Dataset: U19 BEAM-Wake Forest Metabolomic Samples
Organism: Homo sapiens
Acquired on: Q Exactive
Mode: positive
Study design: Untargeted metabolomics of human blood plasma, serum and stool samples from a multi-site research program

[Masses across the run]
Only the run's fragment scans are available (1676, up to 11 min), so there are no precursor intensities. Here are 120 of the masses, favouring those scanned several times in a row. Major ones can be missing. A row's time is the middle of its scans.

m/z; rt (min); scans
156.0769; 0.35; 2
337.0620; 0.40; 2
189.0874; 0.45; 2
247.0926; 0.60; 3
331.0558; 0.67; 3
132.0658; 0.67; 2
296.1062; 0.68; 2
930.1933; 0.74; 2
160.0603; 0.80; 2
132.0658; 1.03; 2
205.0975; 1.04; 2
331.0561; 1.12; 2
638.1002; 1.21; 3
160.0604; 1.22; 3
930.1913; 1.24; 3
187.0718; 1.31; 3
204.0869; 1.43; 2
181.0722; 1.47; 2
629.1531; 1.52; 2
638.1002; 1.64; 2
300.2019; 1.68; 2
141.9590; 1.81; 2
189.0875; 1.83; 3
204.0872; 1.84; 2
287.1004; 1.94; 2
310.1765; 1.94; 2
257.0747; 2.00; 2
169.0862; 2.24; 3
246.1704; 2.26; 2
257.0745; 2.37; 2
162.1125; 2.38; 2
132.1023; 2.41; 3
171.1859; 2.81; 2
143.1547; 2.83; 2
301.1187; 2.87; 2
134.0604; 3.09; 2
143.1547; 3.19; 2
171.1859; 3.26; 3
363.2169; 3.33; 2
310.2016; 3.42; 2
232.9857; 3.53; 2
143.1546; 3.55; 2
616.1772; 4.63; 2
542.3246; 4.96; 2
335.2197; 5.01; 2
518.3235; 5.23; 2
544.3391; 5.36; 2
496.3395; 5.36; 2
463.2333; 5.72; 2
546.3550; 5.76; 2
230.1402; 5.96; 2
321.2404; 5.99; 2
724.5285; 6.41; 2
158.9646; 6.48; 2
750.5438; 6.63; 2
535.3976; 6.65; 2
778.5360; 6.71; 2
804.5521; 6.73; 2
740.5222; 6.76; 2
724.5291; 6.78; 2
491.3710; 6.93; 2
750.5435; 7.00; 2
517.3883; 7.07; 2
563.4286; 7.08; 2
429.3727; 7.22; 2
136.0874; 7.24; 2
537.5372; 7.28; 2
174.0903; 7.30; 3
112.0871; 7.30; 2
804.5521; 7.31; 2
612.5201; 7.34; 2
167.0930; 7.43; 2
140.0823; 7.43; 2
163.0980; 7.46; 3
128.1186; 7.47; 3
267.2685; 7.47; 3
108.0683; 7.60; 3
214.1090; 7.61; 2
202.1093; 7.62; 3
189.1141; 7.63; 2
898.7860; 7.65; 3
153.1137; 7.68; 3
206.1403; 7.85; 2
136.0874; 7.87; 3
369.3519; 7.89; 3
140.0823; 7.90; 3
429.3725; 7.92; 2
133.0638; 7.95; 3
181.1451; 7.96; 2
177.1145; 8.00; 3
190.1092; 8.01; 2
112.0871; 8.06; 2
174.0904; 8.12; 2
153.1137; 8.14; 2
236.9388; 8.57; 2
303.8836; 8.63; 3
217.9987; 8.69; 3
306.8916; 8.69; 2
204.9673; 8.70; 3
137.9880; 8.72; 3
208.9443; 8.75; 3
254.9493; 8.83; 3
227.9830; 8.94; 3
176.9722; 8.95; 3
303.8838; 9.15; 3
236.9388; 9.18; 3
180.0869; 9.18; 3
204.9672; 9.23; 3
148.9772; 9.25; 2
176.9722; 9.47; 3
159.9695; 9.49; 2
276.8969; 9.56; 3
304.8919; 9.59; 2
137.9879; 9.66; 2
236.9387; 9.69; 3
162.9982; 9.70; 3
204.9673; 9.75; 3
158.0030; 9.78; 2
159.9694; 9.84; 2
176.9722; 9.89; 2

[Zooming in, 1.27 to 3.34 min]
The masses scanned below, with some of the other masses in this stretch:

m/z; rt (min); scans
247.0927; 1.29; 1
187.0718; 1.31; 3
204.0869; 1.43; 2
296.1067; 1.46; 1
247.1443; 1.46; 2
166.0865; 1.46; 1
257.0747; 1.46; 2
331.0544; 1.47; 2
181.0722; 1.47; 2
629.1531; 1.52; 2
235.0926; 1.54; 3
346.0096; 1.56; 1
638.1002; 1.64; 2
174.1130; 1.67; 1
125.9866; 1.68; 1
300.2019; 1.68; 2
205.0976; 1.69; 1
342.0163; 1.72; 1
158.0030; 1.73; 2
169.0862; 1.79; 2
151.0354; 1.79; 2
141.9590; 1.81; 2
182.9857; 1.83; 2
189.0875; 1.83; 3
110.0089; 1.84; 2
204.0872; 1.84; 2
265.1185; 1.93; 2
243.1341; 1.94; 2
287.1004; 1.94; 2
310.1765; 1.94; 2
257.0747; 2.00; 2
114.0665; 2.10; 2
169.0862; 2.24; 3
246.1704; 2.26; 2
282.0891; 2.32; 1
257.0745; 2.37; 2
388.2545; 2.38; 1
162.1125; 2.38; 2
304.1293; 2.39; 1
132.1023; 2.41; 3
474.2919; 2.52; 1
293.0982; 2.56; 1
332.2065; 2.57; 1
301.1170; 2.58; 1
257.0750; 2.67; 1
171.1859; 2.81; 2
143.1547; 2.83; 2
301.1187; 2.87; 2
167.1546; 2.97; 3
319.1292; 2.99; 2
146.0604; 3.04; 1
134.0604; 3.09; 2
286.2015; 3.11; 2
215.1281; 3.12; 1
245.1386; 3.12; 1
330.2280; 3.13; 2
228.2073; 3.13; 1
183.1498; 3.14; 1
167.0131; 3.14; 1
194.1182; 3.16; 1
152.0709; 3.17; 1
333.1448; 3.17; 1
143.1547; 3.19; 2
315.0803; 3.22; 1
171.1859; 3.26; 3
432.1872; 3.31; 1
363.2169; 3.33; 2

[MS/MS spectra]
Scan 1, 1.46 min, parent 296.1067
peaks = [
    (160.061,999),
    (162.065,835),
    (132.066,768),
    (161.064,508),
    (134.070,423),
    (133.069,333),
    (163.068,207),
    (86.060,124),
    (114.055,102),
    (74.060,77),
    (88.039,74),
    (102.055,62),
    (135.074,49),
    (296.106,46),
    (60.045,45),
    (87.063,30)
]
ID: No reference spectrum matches. No formula scored well. By mass alone: 132.066 C5H10NO3+, 114.055 C5H8NO2+, 102.055 C4H8NO2+, 88.039 C3H6NO2+, 86.060 C4H8NO+, 74.060 C3H8NO+.

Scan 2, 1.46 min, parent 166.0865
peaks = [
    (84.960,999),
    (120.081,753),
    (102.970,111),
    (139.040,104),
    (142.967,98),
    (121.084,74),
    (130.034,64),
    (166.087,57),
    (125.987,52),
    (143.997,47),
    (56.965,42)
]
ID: Ion formula C9H12NO2+; adduct and structure open. This scan alone may not settle the call. Some main peaks are unassigned, so the spectrum may be mixed.

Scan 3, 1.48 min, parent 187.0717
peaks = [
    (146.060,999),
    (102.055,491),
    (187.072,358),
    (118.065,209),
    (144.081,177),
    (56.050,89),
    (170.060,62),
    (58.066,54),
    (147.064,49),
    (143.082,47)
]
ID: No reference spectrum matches. No formula scored well. By mass alone: 118.065 C8H8N+, 102.055 C4H8NO2+, 58.066 C3H8N+, 56.050 C3H6N+.

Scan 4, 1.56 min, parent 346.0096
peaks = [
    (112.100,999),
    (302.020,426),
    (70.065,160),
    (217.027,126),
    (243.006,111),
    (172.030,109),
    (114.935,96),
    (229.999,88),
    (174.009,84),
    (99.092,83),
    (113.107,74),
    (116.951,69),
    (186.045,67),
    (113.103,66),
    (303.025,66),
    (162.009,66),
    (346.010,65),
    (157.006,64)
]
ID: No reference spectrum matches. No formula scored well. Mass differences fit CO2 to 302.020. By mass alone: 113.107 C6H13N2+, 99.092 C5H11N2+, 70.065 C4H8N+.

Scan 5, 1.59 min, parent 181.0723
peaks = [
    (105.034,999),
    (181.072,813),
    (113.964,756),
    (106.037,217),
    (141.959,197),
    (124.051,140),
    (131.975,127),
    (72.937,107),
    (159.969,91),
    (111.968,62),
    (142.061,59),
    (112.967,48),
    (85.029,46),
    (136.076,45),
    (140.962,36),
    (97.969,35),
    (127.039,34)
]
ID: Ion formula C7H9N4O2+; adduct and structure open.

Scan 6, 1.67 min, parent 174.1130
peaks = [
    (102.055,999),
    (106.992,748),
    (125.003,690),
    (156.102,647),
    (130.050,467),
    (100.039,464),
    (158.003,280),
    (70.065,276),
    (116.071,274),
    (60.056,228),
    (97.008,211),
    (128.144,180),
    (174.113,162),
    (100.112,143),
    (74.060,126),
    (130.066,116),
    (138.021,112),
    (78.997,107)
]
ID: Ion C8H16NO3+, likely [M+H]+ of C8H15NO3; structure open.
Peak formulas, by exact mass:
- 70.065 = C4H8N+
- 74.060 = C3H8NO+
- 100.039 = C4H6NO2+ (loss of C4H10O)
- 100.112 = C6H14N+ (loss of C2H2O3)
- 102.055 = C4H8NO2+ (loss of C4H8O)
- 116.071 = C5H10NO2+ (loss of C3H6O)
- 130.050 = C5H8NO3+ (loss of C3H8)
- 156.102 = C8H14NO2+ (loss of H2O)
- 174.113 = C8H16NO3+ precursor

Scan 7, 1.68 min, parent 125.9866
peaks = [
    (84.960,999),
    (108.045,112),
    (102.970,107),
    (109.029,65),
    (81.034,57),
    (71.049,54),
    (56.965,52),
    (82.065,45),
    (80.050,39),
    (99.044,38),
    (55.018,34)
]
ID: Probably not a sample metabolite as such: calcium adduct ion, CaC3H4NO2+.

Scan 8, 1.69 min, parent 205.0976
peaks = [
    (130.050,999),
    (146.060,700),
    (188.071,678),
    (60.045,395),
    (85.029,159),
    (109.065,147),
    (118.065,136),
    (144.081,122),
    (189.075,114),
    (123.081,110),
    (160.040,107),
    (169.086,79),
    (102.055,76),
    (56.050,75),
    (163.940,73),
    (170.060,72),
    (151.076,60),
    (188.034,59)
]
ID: [M+H]+ of C11H12N2O2, probably Tryptophan, NC(Cc1c[nH]c2ccccc12)C(=O)O. Likely class: Indoles and derivatives.
Structure candidates for C11H12N2O2 [M+H]+, most likely first:
- Tryptophan, NC(Cc1c[nH]c2ccccc12)C(=O)O: 89%
- other: 11%
Peak formulas, by exact mass:
- 56.050 = C3H6N+
- 60.045 = C2H6NO+
- 85.029 = C4H5O2+
- 102.055 = C4H8NO2+
- 109.065 = C7H9O+ (loss of C4H4N2O)
- 118.065 = C8H8N+ from *c1c[nH]c2ccccc12
- 123.081 = C8H11O+ (loss of C3H2N2O)
- 144.081 = C10H10N+ (loss of CH3NO2)
- 146.060 = C9H8NO+ (loss of C2H5NO)
- 151.076 = C9H11O2+ (loss of C2H2N2)
- 160.040 = C9H6NO2+ (loss of C2H7N)
- 170.060 = C11H8NO+ (loss of H2O + NH3)
- 188.071 = C11H10NO2+ (loss of NH3)

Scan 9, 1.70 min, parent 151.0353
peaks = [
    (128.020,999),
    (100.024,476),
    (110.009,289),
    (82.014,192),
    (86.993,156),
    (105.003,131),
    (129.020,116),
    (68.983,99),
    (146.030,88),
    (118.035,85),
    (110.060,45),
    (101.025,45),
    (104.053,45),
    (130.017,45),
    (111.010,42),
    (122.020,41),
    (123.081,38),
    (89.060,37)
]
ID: Probably not a sample metabolite as such: magnesium adduct ion, MgC5H7N2O2+.

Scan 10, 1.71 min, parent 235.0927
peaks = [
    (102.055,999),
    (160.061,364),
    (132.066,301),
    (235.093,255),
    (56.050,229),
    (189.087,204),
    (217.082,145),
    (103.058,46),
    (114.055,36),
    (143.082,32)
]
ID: [M+H]+ of C8H14N2O6, probably Ethylenediaminetriacetic acid, O=C(O)CNCCN(CC(=O)O)CC(=O)O. Likely class: Carboxylic acids and derivatives.
Structure candidates for C8H14N2O6 [M+H]+, most likely first:
- Ethylenediaminetriacetic acid, O=C(O)CNCCN(CC(=O)O)CC(=O)O: 71%
- other: 29%
Peak formulas, by exact mass:
- 56.050 = C3H6N+
- 102.055 = C4H8NO2+ from *CCNCC(=O)O
- 132.066 = C5H10NO3+
- 160.061 = C6H10NO4+ from *CCN(CC(=O)O)CC(=O)O
- 189.087 = C7H13N2O4+ (loss of CH2O2)
- 217.082 = C8H13N2O5+ (loss of H2O)
- 235.093 = C8H15N2O6+ precursor

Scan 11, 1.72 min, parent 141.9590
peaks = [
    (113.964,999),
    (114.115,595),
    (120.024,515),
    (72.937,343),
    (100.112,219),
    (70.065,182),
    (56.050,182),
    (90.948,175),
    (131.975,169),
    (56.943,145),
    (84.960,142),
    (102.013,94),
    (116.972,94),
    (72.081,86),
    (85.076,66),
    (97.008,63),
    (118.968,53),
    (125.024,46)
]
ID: Reads as inorganic or metal-containing ion.

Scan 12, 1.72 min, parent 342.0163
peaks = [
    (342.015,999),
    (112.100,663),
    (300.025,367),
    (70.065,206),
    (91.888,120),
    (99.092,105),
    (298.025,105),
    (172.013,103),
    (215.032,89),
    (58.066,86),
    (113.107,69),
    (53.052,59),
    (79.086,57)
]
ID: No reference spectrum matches. No formula scored well. By mass alone: 113.107 C6H13N2+, 99.092 C5H11N2+, 70.065 C4H8N+, 58.066 C3H8N+.

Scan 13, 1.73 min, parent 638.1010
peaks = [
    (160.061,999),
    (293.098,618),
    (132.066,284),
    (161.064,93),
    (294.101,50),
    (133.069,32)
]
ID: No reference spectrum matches. No formula scored well. By mass alone: 160.061 C6H10NO4+, 132.066 C5H10NO3+.

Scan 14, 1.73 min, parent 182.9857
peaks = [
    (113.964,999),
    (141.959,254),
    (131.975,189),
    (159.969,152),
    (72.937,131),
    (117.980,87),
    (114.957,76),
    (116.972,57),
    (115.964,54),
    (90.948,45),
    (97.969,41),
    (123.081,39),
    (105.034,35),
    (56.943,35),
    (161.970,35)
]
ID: Reads as inorganic or metal-containing ion.

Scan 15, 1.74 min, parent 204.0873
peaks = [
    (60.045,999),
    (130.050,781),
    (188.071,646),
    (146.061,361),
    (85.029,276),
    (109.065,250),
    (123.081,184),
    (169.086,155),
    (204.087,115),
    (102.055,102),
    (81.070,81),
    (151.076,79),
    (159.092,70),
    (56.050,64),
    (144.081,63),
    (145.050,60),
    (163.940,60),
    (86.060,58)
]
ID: Best ion formula, uncertain: C8H14NO5+. This scan alone may not settle the call.
Structure candidates, most likely first:
- CC1=NC2C(O1)OC(CO)C(O)C2O as [M+H]+: 5%
- N-Acetyl-glucopyranosylamine, CC(=O)NC1OC(CO)C(O)C(O)C1O as [M+H-H2O]+: 5%
- N-acetylglucosamine, CC(=O)NC1C(O)OC(CO)C(O)C1O as [M+H-H2O]+: 3%
- other: 87%
Peak formulas, by exact mass:
- 56.050 = C3H6N+
- 60.045 = C2H6NO+
- 81.070 = C6H9+
- 85.029 = C4H5O2+
- 86.060 = C4H8NO+
- 102.055 = C4H8NO2+
- 109.065 = C7H9O+ (loss of CH5NO4)
- 130.050 = C5H8NO3+ (loss of C3H6O2)
- 145.050 = C6H9O4+ (loss of C2H5NO)
- 204.087 = C8H14NO5+ precursor

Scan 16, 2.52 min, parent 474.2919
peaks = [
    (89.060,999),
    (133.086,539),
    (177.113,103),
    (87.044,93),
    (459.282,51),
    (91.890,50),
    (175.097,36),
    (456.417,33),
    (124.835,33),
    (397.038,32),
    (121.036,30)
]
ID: Ion C20H44NO11+, likely [M+NH4]+ of C20H40O11; structure open.
Structure candidates for C20H40O11 [M+NH4]+, most likely first:
- O=C(O)CCCOCCOCCOCCOCCOCCOCCOCCOCCO (in silico): 7%
- COC(=O)CCOCCOCCOCCOCCOCCOCCOCCOCCO: 6%
- other: 87%
Peak formulas, by exact mass:
- 87.044 = C4H7O2+
- 89.060 = C4H9O2+
- 133.086 = C6H13O3+
- 177.113 = C8H17O4+

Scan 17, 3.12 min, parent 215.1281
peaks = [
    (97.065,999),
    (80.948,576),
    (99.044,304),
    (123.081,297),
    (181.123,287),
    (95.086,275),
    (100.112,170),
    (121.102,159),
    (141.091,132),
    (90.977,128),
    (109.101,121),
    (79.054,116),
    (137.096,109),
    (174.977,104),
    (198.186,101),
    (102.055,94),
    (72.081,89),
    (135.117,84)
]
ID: Ion C11H19O4+, likely [M+H]+ of C11H18O4; structure open.
Peak formulas, by exact mass:
- 79.054 = C6H7+
- 95.086 = C7H11+
- 97.065 = C6H9O+
- 99.044 = C5H7O2+
- 109.101 = C8H13+
- 121.102 = C9H13+ (loss of C2H6O4)
- 123.081 = C8H11O+ (loss of C3H8O3)
- 135.117 = C10H15+ (loss of CH4O4)
- 137.096 = C9H13O+ (loss of C2H6O3)
- 141.091 = C8H13O2+ (loss of C3H6O2)

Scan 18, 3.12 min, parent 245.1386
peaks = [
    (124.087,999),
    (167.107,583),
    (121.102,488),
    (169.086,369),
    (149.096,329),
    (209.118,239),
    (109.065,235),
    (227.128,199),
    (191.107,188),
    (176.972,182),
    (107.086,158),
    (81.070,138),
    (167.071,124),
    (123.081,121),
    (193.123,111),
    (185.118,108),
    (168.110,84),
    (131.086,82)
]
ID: Ion C12H21O5+, likely [M+H]+ of C12H20O5; structure open.
Peak formulas, by exact mass:
- 81.070 = C6H9+
- 107.086 = C8H11+
- 109.065 = C7H9O+
- 121.102 = C9H13+
- 123.081 = C8H11O+
- 131.086 = C10H11+
- 149.096 = C10H13O+
- 167.071 = C9H11O3+
- 167.107 = C10H15O2+ (loss of C2H6O3)
- 169.086 = C9H13O3+ (loss of C3H8O2)
- 185.118 = C10H17O3+ (loss of C2H4O2)
- 191.107 = C12H15O2+ (loss of 3 H2O)
- 209.118 = C12H17O3+ (loss of 2 H2O)
- 227.128 = C12H19O4+ (loss of H2O)

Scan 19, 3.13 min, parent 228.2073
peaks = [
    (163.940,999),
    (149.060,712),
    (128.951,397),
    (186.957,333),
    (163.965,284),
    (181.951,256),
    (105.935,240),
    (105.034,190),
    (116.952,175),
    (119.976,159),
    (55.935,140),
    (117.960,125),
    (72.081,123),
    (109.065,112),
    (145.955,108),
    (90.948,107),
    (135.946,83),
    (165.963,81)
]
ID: Best ion formula, uncertain: C12H26N3O+. This scan alone may not settle the call. Some main peaks are unassigned, so the spectrum may be mixed.

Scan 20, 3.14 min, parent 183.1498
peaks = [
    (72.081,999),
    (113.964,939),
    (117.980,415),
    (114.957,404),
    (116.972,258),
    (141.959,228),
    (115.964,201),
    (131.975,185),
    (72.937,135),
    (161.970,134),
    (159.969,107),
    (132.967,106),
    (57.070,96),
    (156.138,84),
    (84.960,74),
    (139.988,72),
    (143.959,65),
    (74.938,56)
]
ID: Ion C10H19N2O+, likely [M+H]+ of C10H18N2O; structure open. Some main peaks are unassigned, so the spectrum may be mixed.

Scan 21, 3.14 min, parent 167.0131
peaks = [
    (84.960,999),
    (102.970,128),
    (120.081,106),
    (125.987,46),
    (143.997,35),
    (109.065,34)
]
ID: Probably not a sample metabolite as such: calcium adduct ion, CaC5H7N2O2+.

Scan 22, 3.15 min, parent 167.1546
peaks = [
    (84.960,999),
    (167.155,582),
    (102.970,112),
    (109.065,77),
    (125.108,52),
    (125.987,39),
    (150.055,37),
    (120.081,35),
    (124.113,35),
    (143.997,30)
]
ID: Best ion formula, uncertain: C10H19N2+. This spectrum alone may not be enough to confirm it. Some main peaks are unassigned, so the spectrum may be mixed.

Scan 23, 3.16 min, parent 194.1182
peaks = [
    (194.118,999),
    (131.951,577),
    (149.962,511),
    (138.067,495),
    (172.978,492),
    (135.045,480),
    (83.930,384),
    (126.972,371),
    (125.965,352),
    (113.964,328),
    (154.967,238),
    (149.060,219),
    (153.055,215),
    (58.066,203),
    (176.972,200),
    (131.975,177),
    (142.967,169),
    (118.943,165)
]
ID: Best ion formula, uncertain: C11H16NO2+. This scan alone may not settle the call. Some main peaks are unassigned, so the spectrum may be mixed.

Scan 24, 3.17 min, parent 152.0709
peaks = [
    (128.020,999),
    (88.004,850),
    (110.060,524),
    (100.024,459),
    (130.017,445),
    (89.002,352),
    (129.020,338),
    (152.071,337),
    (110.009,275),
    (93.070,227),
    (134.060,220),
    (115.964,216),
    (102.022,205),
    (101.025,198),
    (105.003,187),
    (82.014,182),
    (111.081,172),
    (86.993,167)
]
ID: Ion C8H10NO2+, likely [M+H]+ of C8H9NO2; structure open. Some main peaks are unassigned, so the spectrum may be mixed.

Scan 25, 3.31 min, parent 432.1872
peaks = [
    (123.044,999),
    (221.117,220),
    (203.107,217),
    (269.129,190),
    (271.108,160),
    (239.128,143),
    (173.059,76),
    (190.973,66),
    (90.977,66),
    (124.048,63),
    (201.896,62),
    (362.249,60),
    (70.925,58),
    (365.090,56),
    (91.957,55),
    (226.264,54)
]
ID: Best ion formula, uncertain: C19H30NO10+.
Peak formulas, by exact mass:
- 123.044 = C7H7O2+
- 173.059 = C11H9O2+
- 203.107 = C13H15O2+
- 221.117 = C13H17O3+
- 239.128 = C13H19O4+

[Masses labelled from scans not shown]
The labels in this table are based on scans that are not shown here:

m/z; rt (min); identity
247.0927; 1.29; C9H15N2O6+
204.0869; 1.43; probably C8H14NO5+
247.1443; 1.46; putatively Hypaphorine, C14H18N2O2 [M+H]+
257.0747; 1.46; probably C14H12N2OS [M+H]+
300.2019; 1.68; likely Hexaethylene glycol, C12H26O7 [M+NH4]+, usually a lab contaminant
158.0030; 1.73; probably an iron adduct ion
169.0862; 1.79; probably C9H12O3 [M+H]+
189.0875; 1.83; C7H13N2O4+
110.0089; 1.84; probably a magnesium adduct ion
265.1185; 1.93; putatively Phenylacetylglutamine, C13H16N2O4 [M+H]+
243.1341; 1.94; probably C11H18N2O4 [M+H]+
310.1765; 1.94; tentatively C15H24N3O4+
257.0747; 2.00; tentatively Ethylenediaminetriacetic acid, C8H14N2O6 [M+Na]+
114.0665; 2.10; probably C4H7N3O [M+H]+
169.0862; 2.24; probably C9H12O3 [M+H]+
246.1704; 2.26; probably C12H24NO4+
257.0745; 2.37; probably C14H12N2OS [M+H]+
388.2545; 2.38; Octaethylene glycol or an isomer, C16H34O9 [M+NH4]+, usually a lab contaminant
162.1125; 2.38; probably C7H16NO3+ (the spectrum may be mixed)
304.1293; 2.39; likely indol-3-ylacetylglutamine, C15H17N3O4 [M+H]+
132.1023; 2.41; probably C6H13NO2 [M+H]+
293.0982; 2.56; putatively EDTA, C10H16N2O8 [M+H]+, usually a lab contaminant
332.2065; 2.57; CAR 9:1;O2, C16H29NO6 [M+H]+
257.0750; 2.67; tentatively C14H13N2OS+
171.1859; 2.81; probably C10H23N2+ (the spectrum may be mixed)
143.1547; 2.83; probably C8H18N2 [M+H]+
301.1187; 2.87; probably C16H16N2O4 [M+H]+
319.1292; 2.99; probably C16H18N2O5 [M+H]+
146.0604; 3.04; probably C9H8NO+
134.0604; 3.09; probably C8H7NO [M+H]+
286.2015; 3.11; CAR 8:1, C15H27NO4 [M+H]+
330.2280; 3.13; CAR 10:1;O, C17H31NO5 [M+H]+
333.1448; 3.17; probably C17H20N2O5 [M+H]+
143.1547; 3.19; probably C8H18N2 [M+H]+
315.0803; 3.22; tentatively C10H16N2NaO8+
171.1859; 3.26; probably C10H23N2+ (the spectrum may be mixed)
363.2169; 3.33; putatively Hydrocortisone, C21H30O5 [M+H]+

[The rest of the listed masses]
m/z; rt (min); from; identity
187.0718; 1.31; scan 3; unknown
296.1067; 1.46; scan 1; unknown
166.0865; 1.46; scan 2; probably C9H12NO2+ (the spectrum may be mixed)
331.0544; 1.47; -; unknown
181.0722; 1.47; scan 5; probably C7H9N4O2+
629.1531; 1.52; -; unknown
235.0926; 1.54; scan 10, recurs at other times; likely Ethylenediaminetriacetic acid, C8H14N2O6 [M+H]+ (perhaps background, or a peak's tail)
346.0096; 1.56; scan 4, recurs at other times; unknown (perhaps background, or a peak's tail)
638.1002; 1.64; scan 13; unknown
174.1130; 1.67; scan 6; probably C8H15NO3 [M+H]+
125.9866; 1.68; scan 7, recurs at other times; probably a calcium adduct ion (perhaps background, or a peak's tail)
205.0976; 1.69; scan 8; likely Tryptophan, C11H12N2O2 [M+H]+
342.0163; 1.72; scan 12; unknown
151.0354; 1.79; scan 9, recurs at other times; probably a magnesium adduct ion (perhaps background, or a peak's tail)
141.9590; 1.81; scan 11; probably an inorganic or metal-containing ion
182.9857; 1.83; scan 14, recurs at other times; probably an inorganic or metal-containing ion (perhaps background, or a peak's tail)
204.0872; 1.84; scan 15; tentatively C8H14NO5+
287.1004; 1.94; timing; probably [M+Na]+ of the molecule that gives 265.1185 (putatively Phenylacetylglutamine)
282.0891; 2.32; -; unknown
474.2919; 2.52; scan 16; probably C20H40O11 [M+NH4]+
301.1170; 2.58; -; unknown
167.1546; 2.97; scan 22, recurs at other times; tentatively C10H19N2+ (the spectrum may be mixed) (perhaps background, or a peak's tail)
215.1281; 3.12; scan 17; probably C11H18O4 [M+H]+
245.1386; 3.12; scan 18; probably C12H20O5 [M+H]+
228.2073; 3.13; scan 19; tentatively C12H26N3O+ (the spectrum may be mixed)
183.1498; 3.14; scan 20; probably C10H18N2O [M+H]+ (the spectrum may be mixed)
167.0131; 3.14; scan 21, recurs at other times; probably a calcium adduct ion (perhaps background, or a peak's tail)
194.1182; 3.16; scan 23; tentatively C11H16NO2+ (the spectrum may be mixed)
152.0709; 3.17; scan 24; probably C8H9NO2 [M+H]+ (the spectrum may be mixed)
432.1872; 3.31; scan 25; tentatively C19H30NO10+

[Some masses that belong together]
- At 1.93 min, 2 masses probably come from one molecule, putatively Phenylacetylglutamine (C13H16N2O4): 265.1185 [M+H]+ and 287.1004 [M+Na]+.